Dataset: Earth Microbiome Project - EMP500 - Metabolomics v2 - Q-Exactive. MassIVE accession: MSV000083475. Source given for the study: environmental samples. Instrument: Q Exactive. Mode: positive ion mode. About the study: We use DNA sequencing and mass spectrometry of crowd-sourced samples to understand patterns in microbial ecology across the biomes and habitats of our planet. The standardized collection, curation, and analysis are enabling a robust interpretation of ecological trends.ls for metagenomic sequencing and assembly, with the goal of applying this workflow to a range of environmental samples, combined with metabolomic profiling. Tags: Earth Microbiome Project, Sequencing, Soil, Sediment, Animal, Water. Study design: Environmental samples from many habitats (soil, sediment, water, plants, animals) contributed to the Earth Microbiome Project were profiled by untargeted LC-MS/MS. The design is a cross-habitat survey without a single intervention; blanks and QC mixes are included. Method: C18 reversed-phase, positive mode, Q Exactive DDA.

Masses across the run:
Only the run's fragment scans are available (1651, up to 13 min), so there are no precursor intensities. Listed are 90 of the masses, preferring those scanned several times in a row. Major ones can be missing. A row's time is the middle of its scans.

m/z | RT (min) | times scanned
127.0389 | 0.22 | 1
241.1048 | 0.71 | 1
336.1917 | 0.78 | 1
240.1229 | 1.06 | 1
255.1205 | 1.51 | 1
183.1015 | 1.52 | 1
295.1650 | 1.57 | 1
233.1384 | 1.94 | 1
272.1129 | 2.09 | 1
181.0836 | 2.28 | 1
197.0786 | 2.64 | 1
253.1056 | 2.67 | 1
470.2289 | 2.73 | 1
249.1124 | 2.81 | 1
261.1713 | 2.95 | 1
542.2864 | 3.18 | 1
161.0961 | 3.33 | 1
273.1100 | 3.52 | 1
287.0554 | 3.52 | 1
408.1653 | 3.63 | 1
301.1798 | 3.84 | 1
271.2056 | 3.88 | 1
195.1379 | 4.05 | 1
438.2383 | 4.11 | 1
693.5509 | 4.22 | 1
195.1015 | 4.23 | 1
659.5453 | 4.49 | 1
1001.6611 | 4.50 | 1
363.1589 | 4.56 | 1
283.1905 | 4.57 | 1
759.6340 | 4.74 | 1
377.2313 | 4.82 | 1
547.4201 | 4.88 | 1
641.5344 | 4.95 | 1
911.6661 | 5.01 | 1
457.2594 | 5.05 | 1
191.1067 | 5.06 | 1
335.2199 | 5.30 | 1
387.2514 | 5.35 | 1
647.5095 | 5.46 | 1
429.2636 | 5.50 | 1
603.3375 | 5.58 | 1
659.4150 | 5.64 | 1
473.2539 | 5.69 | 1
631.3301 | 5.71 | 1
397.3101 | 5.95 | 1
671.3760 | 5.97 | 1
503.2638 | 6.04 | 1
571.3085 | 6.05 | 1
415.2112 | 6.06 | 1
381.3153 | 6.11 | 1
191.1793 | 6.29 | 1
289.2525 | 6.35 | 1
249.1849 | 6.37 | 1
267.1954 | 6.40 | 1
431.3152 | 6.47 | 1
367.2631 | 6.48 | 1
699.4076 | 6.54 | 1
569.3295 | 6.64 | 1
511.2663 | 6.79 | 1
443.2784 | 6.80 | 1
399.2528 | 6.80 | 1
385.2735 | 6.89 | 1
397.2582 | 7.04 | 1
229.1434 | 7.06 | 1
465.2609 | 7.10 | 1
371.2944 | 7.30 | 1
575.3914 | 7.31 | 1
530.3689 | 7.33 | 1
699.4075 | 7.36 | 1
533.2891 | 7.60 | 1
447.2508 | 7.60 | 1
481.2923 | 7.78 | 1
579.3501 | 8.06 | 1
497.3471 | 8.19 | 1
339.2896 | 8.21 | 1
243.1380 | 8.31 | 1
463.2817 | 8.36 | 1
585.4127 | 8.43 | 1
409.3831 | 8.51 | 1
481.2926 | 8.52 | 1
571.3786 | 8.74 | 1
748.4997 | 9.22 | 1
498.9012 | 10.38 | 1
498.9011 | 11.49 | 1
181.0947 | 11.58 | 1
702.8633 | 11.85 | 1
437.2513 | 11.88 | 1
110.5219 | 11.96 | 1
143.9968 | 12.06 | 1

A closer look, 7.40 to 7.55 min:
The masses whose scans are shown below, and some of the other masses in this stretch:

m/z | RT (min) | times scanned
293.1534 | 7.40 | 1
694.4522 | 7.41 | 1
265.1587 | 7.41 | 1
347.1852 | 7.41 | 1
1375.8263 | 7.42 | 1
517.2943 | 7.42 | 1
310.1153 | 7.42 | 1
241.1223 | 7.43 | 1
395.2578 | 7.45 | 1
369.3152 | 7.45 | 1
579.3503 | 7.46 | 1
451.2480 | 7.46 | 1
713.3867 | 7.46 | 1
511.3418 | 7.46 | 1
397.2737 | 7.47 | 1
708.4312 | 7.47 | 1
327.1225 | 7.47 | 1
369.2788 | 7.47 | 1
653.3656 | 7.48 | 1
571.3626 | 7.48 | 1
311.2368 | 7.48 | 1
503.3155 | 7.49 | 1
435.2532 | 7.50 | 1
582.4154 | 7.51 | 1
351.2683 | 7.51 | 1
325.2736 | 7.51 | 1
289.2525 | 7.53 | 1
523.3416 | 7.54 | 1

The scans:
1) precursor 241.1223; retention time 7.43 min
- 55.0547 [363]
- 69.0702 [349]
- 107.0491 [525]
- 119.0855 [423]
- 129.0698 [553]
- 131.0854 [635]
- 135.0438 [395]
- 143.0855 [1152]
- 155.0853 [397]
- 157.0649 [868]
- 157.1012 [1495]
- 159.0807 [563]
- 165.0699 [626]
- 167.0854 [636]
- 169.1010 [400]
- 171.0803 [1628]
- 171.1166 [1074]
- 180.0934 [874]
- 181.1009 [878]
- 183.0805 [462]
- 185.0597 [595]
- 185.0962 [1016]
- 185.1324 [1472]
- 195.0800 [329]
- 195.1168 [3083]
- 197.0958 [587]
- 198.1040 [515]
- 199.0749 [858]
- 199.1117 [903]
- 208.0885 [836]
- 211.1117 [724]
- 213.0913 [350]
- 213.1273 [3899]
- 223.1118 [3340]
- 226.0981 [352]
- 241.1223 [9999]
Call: The ion is C16H17O2+. Confidence 0.99.
Peaks: m/z 55.0547 C4H7+; m/z 69.0702 C5H9+; m/z 107.0491 C7H7O+; m/z 119.0855 C9H11+; m/z 129.0698 C10H9+; m/z 131.0854 C10H11+; m/z 135.0438 C8H7O2+; m/z 143.0855 C11H11+ (C5H6O2 lost); m/z 155.0853 C12H11+ (C4H6O2 lost); m/z 157.0649 C11H9O+ (C5H8O lost); m/z 157.1012 C12H13+ (C4H4O2 lost); m/z 159.0807 C11H11O+ (C5H6O lost); m/z 165.0699 C13H9+ (C3H8O2 lost); m/z 167.0854 C13H11+ (C3H6O2 lost); m/z 169.1010 C13H13+ (C3H4O2 lost); m/z 171.0803 C12H11O+ (C4H6O lost); m/z 171.1166 C13H15+ (C3H2O2 lost); m/z 180.0934 C14H12+•; m/z 181.1009 C14H13+ (C2H4O2 lost); m/z 183.0805 C13H11O+ (C3H6O lost); m/z 185.0597 C12H9O2+ (C4H8 lost); m/z 185.0962 C13H13O+ (C3H4O lost); m/z 185.1324 C14H17+ (C2O2 lost); m/z 195.0800 C14H11O+ (C2H6O lost); m/z 195.1168 C15H15+ (CH2O2 lost); m/z 197.0958 C14H13O+ (C2H4O lost); m/z 198.1040 C14H14O+•; m/z 199.0749 C13H11O2+ (C3H6 lost); m/z 199.1117 C14H15O+ (C2H2O lost); m/z 208.0885 C15H12O+•; m/z 211.1117 C15H15O+ (CH2O lost); m/z 213.0913 C14H13O2+ (C2H4 lost); m/z 213.1273 C15H17O+ (CO lost); m/z 223.1118 C16H15O+ (H2O lost); m/z 241.1223 C16H17O2+ precursor

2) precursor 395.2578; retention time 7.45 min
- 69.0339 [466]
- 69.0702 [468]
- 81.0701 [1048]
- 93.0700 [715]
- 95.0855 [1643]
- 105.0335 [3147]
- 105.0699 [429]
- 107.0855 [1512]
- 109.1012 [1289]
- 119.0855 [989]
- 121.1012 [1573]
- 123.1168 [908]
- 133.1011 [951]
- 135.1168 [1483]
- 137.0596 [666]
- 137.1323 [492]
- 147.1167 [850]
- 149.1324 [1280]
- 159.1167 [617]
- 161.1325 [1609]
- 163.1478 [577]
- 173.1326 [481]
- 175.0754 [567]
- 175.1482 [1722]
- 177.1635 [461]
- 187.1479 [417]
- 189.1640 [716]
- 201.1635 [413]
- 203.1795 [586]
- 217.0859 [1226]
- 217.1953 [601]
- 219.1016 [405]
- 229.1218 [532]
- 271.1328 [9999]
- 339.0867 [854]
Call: Ion formula probably C26H35O3+. This scan alone may not settle the call. Confidence 0.79.
Peaks: m/z 69.0339 C4H5O+; m/z 69.0702 C5H9+; m/z 81.0701 C6H9+; m/z 93.0700 C7H9+; m/z 95.0855 C7H11+; m/z 105.0335 C7H5O+; m/z 105.0699 C8H9+; m/z 107.0855 C8H11+; m/z 109.1012 C8H13+; m/z 119.0855 C9H11+; m/z 123.1168 C9H15+; m/z 137.0596 C8H9O2+; m/z 137.1323 C10H17+; m/z 147.1167 C11H15+; m/z 149.1324 C11H17+; m/z 161.1325 C12H17+; m/z 163.1478 C12H19+; m/z 173.1326 C13H17+; m/z 175.0754 C11H11O2+; m/z 175.1482 C13H19+; m/z 177.1635 C13H21+; m/z 187.1479 C14H19+; m/z 189.1640 C14H21+; m/z 201.1635 C15H21+; m/z 203.1795 C15H23+; m/z 217.0859 C13H13O3+; m/z 217.1953 C16H25+; m/z 219.1016 C13H15O3+; m/z 229.1218 C15H17O2+; m/z 271.1328 C17H19O3+
Structure candidates, most likely first: Pyrenulic acid G, C=C1C(C(C)CC)OC(C=CC=CC(=O)O)C(O)C2C1C(C)=CC1CC(C)=CCC12 as [M+H-H2O]+ 5%; CCCCC1C=Cc2c(C)c(C(=O)C(C)CC)c3oc(=O)cc(CCC)c3c2C1 as [M+H]+ 5%; CC1(C)C(=O)C=CC2(CO)C3CCC4(C)C(C5COC(=O)C5)CCC4(C)C3=CCC12 as [M+H-H2O]+ (in silico) 3%; something else 87%

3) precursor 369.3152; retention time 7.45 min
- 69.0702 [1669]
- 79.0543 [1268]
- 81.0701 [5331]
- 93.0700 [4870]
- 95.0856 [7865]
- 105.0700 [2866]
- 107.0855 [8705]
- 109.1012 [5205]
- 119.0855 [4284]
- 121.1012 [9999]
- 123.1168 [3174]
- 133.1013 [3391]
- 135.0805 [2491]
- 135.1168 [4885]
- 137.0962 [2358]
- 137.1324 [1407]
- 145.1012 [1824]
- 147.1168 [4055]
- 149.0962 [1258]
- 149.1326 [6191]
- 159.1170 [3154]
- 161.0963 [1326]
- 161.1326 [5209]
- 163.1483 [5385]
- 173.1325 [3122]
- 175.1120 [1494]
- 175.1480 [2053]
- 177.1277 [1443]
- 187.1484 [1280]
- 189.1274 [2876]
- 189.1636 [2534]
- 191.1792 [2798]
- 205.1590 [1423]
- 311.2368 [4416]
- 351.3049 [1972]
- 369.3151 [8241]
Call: The ion is C26H41O+. Confidence 0.99.
Peaks: m/z 69.0702 C5H9+; m/z 79.0543 C6H7+; m/z 81.0701 C6H9+; m/z 93.0700 C7H9+; m/z 95.0856 C7H11+; m/z 105.0700 C8H9+; m/z 107.0855 C8H11+; m/z 109.1012 C8H13+; m/z 119.0855 C9H11+; m/z 123.1168 C9H15+; m/z 135.0805 C9H11O+; m/z 137.0962 C9H13O+; m/z 137.1324 C10H17+; m/z 147.1168 C11H15+; m/z 149.0962 C10H13O+; m/z 149.1326 C11H17+; m/z 161.0963 C11H13O+; m/z 161.1326 C12H17+; m/z 163.1483 C12H19+; m/z 173.1325 C13H17+; m/z 175.1120 C12H15O+; m/z 175.1480 C13H19+; m/z 177.1277 C12H17O+; m/z 187.1484 C14H19+; m/z 189.1274 C13H17O+; m/z 189.1636 C14H21+; m/z 191.1792 C14H23+; m/z 205.1590 C14H21O+; m/z 311.2368 C22H31O+ (C4H10 lost); m/z 351.3049 C26H39+ (H2O lost); m/z 369.3151 C26H41O+ precursor

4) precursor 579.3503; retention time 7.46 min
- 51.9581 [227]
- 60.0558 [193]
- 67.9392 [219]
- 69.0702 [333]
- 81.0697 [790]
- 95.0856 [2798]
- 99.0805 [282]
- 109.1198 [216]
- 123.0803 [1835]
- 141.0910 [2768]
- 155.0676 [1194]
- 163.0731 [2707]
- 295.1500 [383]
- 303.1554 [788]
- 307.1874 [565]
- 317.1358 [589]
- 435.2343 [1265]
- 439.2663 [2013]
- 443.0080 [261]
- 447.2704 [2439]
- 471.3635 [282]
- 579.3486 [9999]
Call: Low-mass fragments fit 141.0910 C8H13O2+, 123.0803 C8H11O+, 99.0805 C6H11O+, 95.0856 C7H11+, 81.0697 C6H9+, 69.0702 C5H9+.

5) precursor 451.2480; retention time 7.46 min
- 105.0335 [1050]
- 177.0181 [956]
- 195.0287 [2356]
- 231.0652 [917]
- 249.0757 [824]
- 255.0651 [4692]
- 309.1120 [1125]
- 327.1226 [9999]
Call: Ion formula probably C28H35O5+. Confidence 0.86. Likely class: Benzene and substituted derivatives.
Peaks: m/z 105.0335 C7H5O+; m/z 177.0181 C9H5O4+; m/z 195.0287 C9H7O5+; m/z 231.0652 C13H11O4+; m/z 249.0757 C13H13O5+; m/z 255.0651 C15H11O4+; m/z 309.1120 C19H17O4+; m/z 327.1226 C19H19O5+

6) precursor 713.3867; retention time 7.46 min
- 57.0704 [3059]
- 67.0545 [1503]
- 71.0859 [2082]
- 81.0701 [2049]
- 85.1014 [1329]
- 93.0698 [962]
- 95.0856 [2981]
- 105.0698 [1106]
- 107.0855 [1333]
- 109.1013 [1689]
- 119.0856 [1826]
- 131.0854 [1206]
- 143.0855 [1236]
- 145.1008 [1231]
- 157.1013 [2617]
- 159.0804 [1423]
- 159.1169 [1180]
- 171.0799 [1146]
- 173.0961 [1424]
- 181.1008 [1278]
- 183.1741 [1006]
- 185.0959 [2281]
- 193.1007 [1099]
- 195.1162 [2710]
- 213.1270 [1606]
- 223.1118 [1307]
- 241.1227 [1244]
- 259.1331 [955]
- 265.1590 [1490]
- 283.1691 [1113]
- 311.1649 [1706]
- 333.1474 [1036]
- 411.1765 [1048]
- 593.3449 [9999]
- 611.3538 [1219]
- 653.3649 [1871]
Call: Losses from the precursor: C2H4O2 to 653.3649. Low-mass fragments fit 157.1013 C12H13+, 143.0855 C11H11+, 131.0854 C10H11+, 119.0856 C9H11+, 109.1013 C8H13+, 107.0855 C8H11+, 105.0698 C8H9+, 95.0856 C7H11+, 93.0698 C7H9+, 85.1014 C6H13+, 81.0701 C6H9+, 71.0859 C5H11+, 67.0545 C5H7+.

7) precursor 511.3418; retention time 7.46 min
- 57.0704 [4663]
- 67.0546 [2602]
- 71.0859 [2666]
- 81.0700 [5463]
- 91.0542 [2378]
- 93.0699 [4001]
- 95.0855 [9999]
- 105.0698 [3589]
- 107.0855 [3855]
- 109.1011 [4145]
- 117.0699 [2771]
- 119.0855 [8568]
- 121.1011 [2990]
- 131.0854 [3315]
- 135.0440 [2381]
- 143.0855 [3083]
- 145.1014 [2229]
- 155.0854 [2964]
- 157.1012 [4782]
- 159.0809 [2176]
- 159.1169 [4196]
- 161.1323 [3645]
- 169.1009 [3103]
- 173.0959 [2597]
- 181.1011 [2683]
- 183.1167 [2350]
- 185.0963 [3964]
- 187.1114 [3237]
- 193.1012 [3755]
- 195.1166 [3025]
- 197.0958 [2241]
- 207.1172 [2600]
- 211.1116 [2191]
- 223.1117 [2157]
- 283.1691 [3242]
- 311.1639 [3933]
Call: Ion formula probably C32H47O5+. Confidence 0.70.
Peaks: m/z 57.0704 C4H9+; m/z 67.0546 C5H7+; m/z 71.0859 C5H11+; m/z 81.0700 C6H9+; m/z 91.0542 C7H7+; m/z 93.0699 C7H9+; m/z 95.0855 C7H11+; m/z 105.0698 C8H9+; m/z 107.0855 C8H11+; m/z 109.1011 C8H13+; m/z 117.0699 C9H9+; m/z 119.0855 C9H11+; m/z 131.0854 C10H11+; m/z 135.0440 C8H7O2+; m/z 143.0855 C11H11+; m/z 155.0854 C12H11+; m/z 157.1012 C12H13+; m/z 159.0809 C11H11O+; m/z 161.1323 C12H17+; m/z 169.1009 C13H13+; m/z 173.0959 C12H13O+; m/z 181.1011 C14H13+; m/z 183.1167 C14H15+; m/z 185.0963 C13H13O+; m/z 187.1114 C13H15O+; m/z 193.1012 C15H13+; m/z 195.1166 C15H15+; m/z 197.0958 C14H13O+; m/z 207.1172 C16H15+; m/z 211.1116 C15H15O+; m/z 223.1117 C16H15O+; m/z 283.1691 C19H23O2+; m/z 311.1639 C20H23O3+

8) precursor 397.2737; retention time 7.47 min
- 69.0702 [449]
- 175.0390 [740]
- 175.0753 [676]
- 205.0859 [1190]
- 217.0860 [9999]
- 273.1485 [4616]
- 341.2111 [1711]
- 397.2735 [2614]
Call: The ion is C26H37O3+. Confidence 1.00.
Peaks: m/z 69.0702 C5H9+; m/z 175.0390 C10H7O3+; m/z 175.0753 C11H11O2+; m/z 205.0859 C12H13O3+; m/z 217.0860 C13H13O3+; m/z 273.1485 C17H21O3+; m/z 341.2111 C22H29O3+ (C4H8 lost); m/z 397.2735 C26H37O3+ precursor

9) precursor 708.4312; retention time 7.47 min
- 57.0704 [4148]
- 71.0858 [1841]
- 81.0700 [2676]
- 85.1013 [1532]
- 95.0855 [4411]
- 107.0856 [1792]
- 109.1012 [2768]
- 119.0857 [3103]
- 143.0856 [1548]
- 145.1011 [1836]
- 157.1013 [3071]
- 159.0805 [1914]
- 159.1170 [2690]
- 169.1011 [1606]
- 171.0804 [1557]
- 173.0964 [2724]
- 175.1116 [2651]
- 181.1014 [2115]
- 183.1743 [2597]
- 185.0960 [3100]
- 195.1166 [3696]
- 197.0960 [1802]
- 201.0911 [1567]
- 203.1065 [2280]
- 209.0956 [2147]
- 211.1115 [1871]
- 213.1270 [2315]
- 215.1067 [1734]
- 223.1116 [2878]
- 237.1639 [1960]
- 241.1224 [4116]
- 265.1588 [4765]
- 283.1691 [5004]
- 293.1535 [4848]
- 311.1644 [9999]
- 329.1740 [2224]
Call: Ranked ion formulas (unconfirmed): C38H62NO11+, score 0.69. If C38H62NO11+: peaks explained: 329.1740 C20H25O4+, 311.1644 C20H23O3+, 293.1535 C20H21O2+, 283.1691 C19H23O2+, 265.1588 C19H21O+, 241.1224 C16H17O2+, 237.1639 C18H21+, 223.1116 C16H15O+, 215.1067 C14H15O2+, 213.1270 C15H17O+, 211.1115 C15H15O+, 209.0956 C15H13O+, 203.1065 C13H15O2+, 201.0911 C13H13O2+, 197.0960 C14H13O+, 195.1166 C15H15+, 185.0960 C13H13O+, 183.1743 C12H23O+, 181.1014 C14H13+, 175.1116 C12H15O+, 173.0964 C12H13O+, 171.0804 C12H11O+, 169.1011 C13H13+, 159.0805 C11H11O+, 157.1013 C12H13+, 143.0856 C11H11+, 119.0857 C9H11+, 109.1012 C8H13+, 107.0856 C8H11+, 95.0855 C7H11+, 85.1013 C6H13+, 81.0700 C6H9+, 71.0858 C5H11+, 57.0704 C4H9+.

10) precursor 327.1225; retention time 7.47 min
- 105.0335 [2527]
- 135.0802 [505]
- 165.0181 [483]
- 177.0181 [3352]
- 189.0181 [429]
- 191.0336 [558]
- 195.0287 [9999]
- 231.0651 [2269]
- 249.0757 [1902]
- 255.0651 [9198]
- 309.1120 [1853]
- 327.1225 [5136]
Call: The ion is C19H19O5+. Confidence 0.98.
Peaks: m/z 105.0335 C7H5O+; m/z 135.0802 C9H11O+; m/z 165.0181 C8H5O4+; m/z 177.0181 C9H5O4+; m/z 191.0336 C10H7O4+; m/z 195.0287 C9H7O5+; m/z 231.0651 C13H11O4+ (C6H8O lost); m/z 249.0757 C13H13O5+ (C6H6 lost); m/z 255.0651 C15H11O4+ (C4H8O lost); m/z 309.1120 C19H17O4+ (H2O lost); m/z 327.1225 C19H19O5+ precursor

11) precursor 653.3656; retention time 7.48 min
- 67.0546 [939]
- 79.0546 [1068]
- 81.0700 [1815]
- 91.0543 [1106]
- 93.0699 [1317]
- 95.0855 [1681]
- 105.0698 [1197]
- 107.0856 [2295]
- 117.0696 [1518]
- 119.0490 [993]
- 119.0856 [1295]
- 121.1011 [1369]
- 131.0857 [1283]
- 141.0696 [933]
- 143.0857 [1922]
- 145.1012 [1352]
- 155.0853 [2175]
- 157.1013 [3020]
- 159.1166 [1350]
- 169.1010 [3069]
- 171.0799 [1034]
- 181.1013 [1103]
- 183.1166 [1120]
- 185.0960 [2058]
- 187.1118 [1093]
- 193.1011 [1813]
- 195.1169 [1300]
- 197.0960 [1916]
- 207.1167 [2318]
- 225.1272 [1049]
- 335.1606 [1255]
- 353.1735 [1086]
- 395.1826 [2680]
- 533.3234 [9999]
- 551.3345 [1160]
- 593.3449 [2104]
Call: Ion formula probably C36H54NaO9+. Confidence 0.65. Likely class: Prenol lipids.
Peaks: m/z 67.0546 C5H7+; m/z 79.0546 C6H7+; m/z 81.0700 C6H9+; m/z 91.0543 C7H7+; m/z 93.0699 C7H9+; m/z 95.0855 C7H11+; m/z 105.0698 C8H9+; m/z 107.0856 C8H11+; m/z 117.0696 C9H9+; m/z 119.0490 C8H7O+; m/z 119.0856 C9H11+; m/z 131.0857 C10H11+; m/z 141.0696 C11H9+; m/z 143.0857 C11H11+; m/z 155.0853 C12H11+; m/z 157.1013 C12H13+; m/z 169.1010 C13H13+; m/z 171.0799 C12H11O+; m/z 181.1013 C14H13+; m/z 183.1166 C14H15+; m/z 185.0960 C13H13O+; m/z 187.1118 C13H15O+; m/z 193.1011 C15H13+; m/z 195.1169 C15H15+; m/z 197.0960 C14H13O+; m/z 207.1167 C16H15+; m/z 225.1272 C16H17O+; m/z 395.1826 C22H28NaO5+; m/z 533.3234 C32H46NaO5+; m/z 551.3345 C32H48NaO6+; m/z 593.3449 C34H50NaO7+ (C2H4O2 lost)
Structure candidates for C36H54O9 [M+Na]+, most likely first: Ganoderic acid Mb, CC(=O)OC(CC=C(C)C(=O)O)C(C)C1CC(OC(C)=O)C2(C)C3=C(CCC12C)C1(C)CCC(OC(C)=O)C(C)(C)C1CC3O 10%; CC(=O)OC1CC2C(C)(CCC(OC(C)=O)C2(C)C)C2=C1C1(C)C(O)CC(C(C)C(CC=C(C)C(=O)O)OC(C)=O)C1(C)CC2 6%; something else 84%

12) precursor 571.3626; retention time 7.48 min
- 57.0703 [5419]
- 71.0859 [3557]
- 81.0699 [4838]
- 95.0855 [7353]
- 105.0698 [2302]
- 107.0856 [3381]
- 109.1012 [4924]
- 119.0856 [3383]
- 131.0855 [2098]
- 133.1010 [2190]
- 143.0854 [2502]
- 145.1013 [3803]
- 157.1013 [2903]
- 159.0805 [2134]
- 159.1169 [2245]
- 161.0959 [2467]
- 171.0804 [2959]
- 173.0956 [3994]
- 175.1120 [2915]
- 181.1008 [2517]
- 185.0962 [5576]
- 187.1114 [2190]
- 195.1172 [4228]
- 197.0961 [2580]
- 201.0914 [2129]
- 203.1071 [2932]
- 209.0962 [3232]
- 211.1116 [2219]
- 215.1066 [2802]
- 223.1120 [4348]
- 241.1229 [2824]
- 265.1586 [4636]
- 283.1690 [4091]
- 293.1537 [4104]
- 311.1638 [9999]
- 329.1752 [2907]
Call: Ion formula probably C34H51O7+. Confidence 0.85.
Peaks: m/z 57.0703 C4H9+; m/z 71.0859 C5H11+; m/z 81.0699 C6H9+; m/z 95.0855 C7H11+; m/z 105.0698 C8H9+; m/z 107.0856 C8H11+; m/z 109.1012 C8H13+; m/z 119.0856 C9H11+; m/z 131.0855 C10H11+; m/z 143.0854 C11H11+; m/z 157.1013 C12H13+; m/z 159.0805 C11H11O+; m/z 161.0959 C11H13O+; m/z 171.0804 C12H11O+; m/z 173.0956 C12H13O+; m/z 175.1120 C12H15O+; m/z 181.1008 C14H13+; m/z 185.0962 C13H13O+; m/z 187.1114 C13H15O+; m/z 195.1172 C15H15+; m/z 197.0961 C14H13O+; m/z 201.0914 C13H13O2+; m/z 203.1071 C13H15O2+; m/z 209.0962 C15H13O+; m/z 211.1116 C15H15O+; m/z 215.1066 C14H15O2+; m/z 223.1120 C16H15O+; m/z 241.1229 C16H17O2+; m/z 265.1586 C19H21O+; m/z 283.1690 C19H23O2+; m/z 293.1537 C20H21O2+; m/z 311.1638 C20H23O3+; m/z 329.1752 C20H25O4+

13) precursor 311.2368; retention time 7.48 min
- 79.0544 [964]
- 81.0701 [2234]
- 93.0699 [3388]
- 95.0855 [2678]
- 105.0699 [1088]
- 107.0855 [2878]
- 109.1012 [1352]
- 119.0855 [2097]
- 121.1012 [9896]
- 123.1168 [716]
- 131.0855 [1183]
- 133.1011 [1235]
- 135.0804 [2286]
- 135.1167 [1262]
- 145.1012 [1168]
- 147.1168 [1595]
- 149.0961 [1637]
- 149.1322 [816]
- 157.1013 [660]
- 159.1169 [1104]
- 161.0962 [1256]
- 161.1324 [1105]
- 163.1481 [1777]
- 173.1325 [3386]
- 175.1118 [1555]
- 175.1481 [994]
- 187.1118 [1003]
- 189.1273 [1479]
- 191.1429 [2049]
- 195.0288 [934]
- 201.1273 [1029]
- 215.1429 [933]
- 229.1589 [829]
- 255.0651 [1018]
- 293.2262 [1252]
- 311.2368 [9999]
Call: The ion is C22H31O+. Confidence 0.98.
Peaks: m/z 79.0544 C6H7+; m/z 81.0701 C6H9+; m/z 93.0699 C7H9+; m/z 95.0855 C7H11+; m/z 105.0699 C8H9+; m/z 107.0855 C8H11+; m/z 109.1012 C8H13+; m/z 119.0855 C9H11+; m/z 123.1168 C9H15+; m/z 131.0855 C10H11+; m/z 135.0804 C9H11O+; m/z 147.1168 C11H15+; m/z 149.0961 C10H13O+; m/z 149.1322 C11H17+; m/z 157.1013 C12H13+; m/z 161.0962 C11H13O+; m/z 161.1324 C12H17+; m/z 163.1481 C12H19+; m/z 173.1325 C13H17+; m/z 175.1118 C12H15O+; m/z 175.1481 C13H19+; m/z 187.1118 C13H15O+; m/z 189.1273 C13H17O+; m/z 191.1429 C13H19O+; m/z 201.1273 C14H17O+; m/z 215.1429 C15H19O+ (C7H12 lost); m/z 229.1589 C16H21O+ (C6H10 lost); m/z 293.2262 C22H29+ (H2O lost); m/z 311.2368 C22H31O+ precursor

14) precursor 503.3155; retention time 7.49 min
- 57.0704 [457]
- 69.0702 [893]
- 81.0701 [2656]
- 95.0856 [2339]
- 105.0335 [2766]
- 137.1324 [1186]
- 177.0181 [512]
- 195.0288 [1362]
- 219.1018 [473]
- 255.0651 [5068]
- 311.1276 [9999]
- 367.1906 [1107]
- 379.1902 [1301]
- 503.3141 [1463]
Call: The ion is C33H43O4+. Confidence 0.99.
Peaks: m/z 57.0704 C4H9+; m/z 69.0702 C5H9+; m/z 81.0701 C6H9+; m/z 95.0856 C7H11+; m/z 105.0335 C7H5O+; m/z 137.1324 C10H17+; m/z 177.0181 C9H5O4+; m/z 219.1018 C13H15O3+; m/z 255.0651 C15H11O4+; m/z 311.1276 C19H19O4+; m/z 367.1906 C23H27O4+; m/z 379.1902 C24H27O4+; m/z 503.3141 C33H43O4+ precursor

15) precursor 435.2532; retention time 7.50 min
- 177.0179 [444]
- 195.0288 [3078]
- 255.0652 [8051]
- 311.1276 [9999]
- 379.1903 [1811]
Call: Likely formula C28H34O4 ([M+H]+, ion C28H35O4+). Confidence 0.72. Likely class: Benzene and substituted derivatives.
Peaks: m/z 177.0179 C9H5O4+; m/z 255.0652 C15H11O4+; m/z 311.1276 C19H19O4+; m/z 379.1903 C24H27O4+ (C4H8 lost)

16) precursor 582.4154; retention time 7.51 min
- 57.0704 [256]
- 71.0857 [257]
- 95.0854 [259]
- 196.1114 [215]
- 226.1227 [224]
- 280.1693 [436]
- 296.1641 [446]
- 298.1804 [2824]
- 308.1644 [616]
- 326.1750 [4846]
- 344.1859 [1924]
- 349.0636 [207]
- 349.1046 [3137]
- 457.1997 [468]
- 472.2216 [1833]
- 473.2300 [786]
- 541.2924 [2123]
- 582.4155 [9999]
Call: Ion formula probably C36H56NO5+. Confidence 0.82.
Peaks: m/z 57.0704 C4H9+; m/z 71.0857 C5H11+; m/z 95.0854 C7H11+; m/z 196.1114 C14H14N+; m/z 226.1227 C15H16NO+; m/z 280.1693 C19H22NO+; m/z 296.1641 C19H22NO2+; m/z 298.1804 C19H24NO2+; m/z 308.1644 C20H22NO2+; m/z 326.1750 C20H24NO3+; m/z 344.1859 C20H26NO4+; m/z 582.4155 C36H56NO5+ precursor

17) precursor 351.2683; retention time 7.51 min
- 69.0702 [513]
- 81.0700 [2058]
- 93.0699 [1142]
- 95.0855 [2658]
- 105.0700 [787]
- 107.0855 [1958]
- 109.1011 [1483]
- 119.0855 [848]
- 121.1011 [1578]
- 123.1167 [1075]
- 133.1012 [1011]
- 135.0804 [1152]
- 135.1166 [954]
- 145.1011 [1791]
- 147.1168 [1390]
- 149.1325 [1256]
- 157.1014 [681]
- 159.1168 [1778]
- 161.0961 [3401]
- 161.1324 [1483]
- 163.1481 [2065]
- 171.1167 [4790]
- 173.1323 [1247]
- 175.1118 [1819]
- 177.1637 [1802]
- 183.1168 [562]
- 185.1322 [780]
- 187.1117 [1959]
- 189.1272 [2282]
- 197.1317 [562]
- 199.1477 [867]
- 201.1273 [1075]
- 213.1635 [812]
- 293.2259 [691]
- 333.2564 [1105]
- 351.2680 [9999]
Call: The ion is C25H35O+. Confidence 1.00. Likely class: Prenol lipids.
Peaks: m/z 69.0702 C5H9+; m/z 81.0700 C6H9+; m/z 93.0699 C7H9+; m/z 95.0855 C7H11+; m/z 105.0700 C8H9+; m/z 107.0855 C8H11+; m/z 109.1011 C8H13+; m/z 119.0855 C9H11+; m/z 123.1167 C9H15+; m/z 135.0804 C9H11O+; m/z 147.1168 C11H15+; m/z 149.1325 C11H17+; m/z 157.1014 C12H13+; m/z 161.0961 C11H13O+; m/z 161.1324 C12H17+; m/z 163.1481 C12H19+; m/z 171.1167 C13H15+; m/z 173.1323 C13H17+; m/z 175.1118 C12H15O+; m/z 177.1637 C13H21+; m/z 183.1168 C14H15+; m/z 185.1322 C14H17+; m/z 187.1117 C13H15O+; m/z 189.1272 C13H17O+; m/z 197.1317 C15H17+; m/z 199.1477 C15H19+; m/z 201.1273 C14H17O+; m/z 213.1635 C16H21+; m/z 293.2259 C22H29+ (C3H6O lost); m/z 351.2680 C25H35O+ precursor

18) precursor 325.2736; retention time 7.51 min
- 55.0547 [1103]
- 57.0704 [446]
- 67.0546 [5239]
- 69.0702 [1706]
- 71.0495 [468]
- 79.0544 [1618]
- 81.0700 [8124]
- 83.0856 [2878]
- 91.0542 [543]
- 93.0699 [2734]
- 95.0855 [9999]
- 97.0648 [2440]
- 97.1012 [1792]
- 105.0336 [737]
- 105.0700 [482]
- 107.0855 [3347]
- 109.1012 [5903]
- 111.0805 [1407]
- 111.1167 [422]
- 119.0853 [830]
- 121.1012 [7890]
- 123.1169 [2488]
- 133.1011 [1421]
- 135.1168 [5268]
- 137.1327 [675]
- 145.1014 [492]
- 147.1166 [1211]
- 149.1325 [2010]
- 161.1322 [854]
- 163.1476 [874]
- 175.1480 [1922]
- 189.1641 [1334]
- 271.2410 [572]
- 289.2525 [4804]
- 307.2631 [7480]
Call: Level 3: related to FA 20:2, with +O (+15.9949 Da). Formula C20H36O3, [M+H]+. Reads as an extra oxygen (hydroxylated or oxidized form). The link is tentative.
Peaks: m/z 67.0546 C5H7+; m/z 79.0544 C6H7+; m/z 81.0700 C6H9+; m/z 83.0856 C6H11+; m/z 91.0542 C7H7+; m/z 93.0699 C7H9+; m/z 95.0855 C7H11+; m/z 97.0648 C6H9O+; m/z 97.1012 C7H13+; m/z 105.0700 C8H9+; m/z 107.0855 C8H11+; m/z 109.1012 C8H13+; m/z 111.0805 C7H11O+; m/z 111.1167 C8H15+; m/z 119.0853 C9H11+; m/z 123.1169 C9H15+; m/z 137.1327 C10H17+; m/z 147.1166 C11H15+; m/z 149.1325 C11H17+; m/z 161.1322 C12H17+; m/z 163.1476 C12H19+; m/z 175.1480 C13H19+; m/z 289.2525 C20H33O+ (2 H2O lost); m/z 307.2631 C20H35O2+ (H2O lost)

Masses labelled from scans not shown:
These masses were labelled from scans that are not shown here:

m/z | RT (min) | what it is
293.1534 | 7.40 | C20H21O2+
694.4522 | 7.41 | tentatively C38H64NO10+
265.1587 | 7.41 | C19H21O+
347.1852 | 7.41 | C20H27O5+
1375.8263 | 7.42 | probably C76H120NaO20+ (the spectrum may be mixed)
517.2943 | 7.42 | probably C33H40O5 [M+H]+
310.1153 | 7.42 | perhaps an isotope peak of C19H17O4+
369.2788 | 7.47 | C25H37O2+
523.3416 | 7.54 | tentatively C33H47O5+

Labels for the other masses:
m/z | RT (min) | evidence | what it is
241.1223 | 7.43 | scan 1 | C16H17O2+
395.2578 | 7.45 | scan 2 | tentatively C26H35O3+
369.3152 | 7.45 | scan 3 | C26H41O+
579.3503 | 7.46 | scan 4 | no label
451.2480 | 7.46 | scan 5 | tentatively C28H35O5+
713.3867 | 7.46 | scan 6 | no label
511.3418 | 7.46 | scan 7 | tentatively C32H47O5+
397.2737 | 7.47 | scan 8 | C26H37O3+
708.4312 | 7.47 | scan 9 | no label
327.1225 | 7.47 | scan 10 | C19H19O5+
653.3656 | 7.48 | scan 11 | tentatively C36H54NaO9+
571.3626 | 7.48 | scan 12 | tentatively C34H51O7+
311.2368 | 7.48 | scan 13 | C22H31O+
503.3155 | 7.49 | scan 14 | C33H43O4+
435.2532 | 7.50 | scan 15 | probably C28H34O4 [M+H]+
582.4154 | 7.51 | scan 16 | tentatively C36H56NO5+
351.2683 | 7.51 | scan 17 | C25H35O+
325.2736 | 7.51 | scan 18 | probably C20H36O3 [M+H]+
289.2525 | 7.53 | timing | probably [M+H-2H2O]+ of the molecule that gives 325.2736 (C20H36O3)

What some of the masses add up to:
- At 7.51 min, 2 masses probably come from one molecule, C20H36O3: 325.2736 [M+H]+ and 289.2525 [M+H-2H2O]+.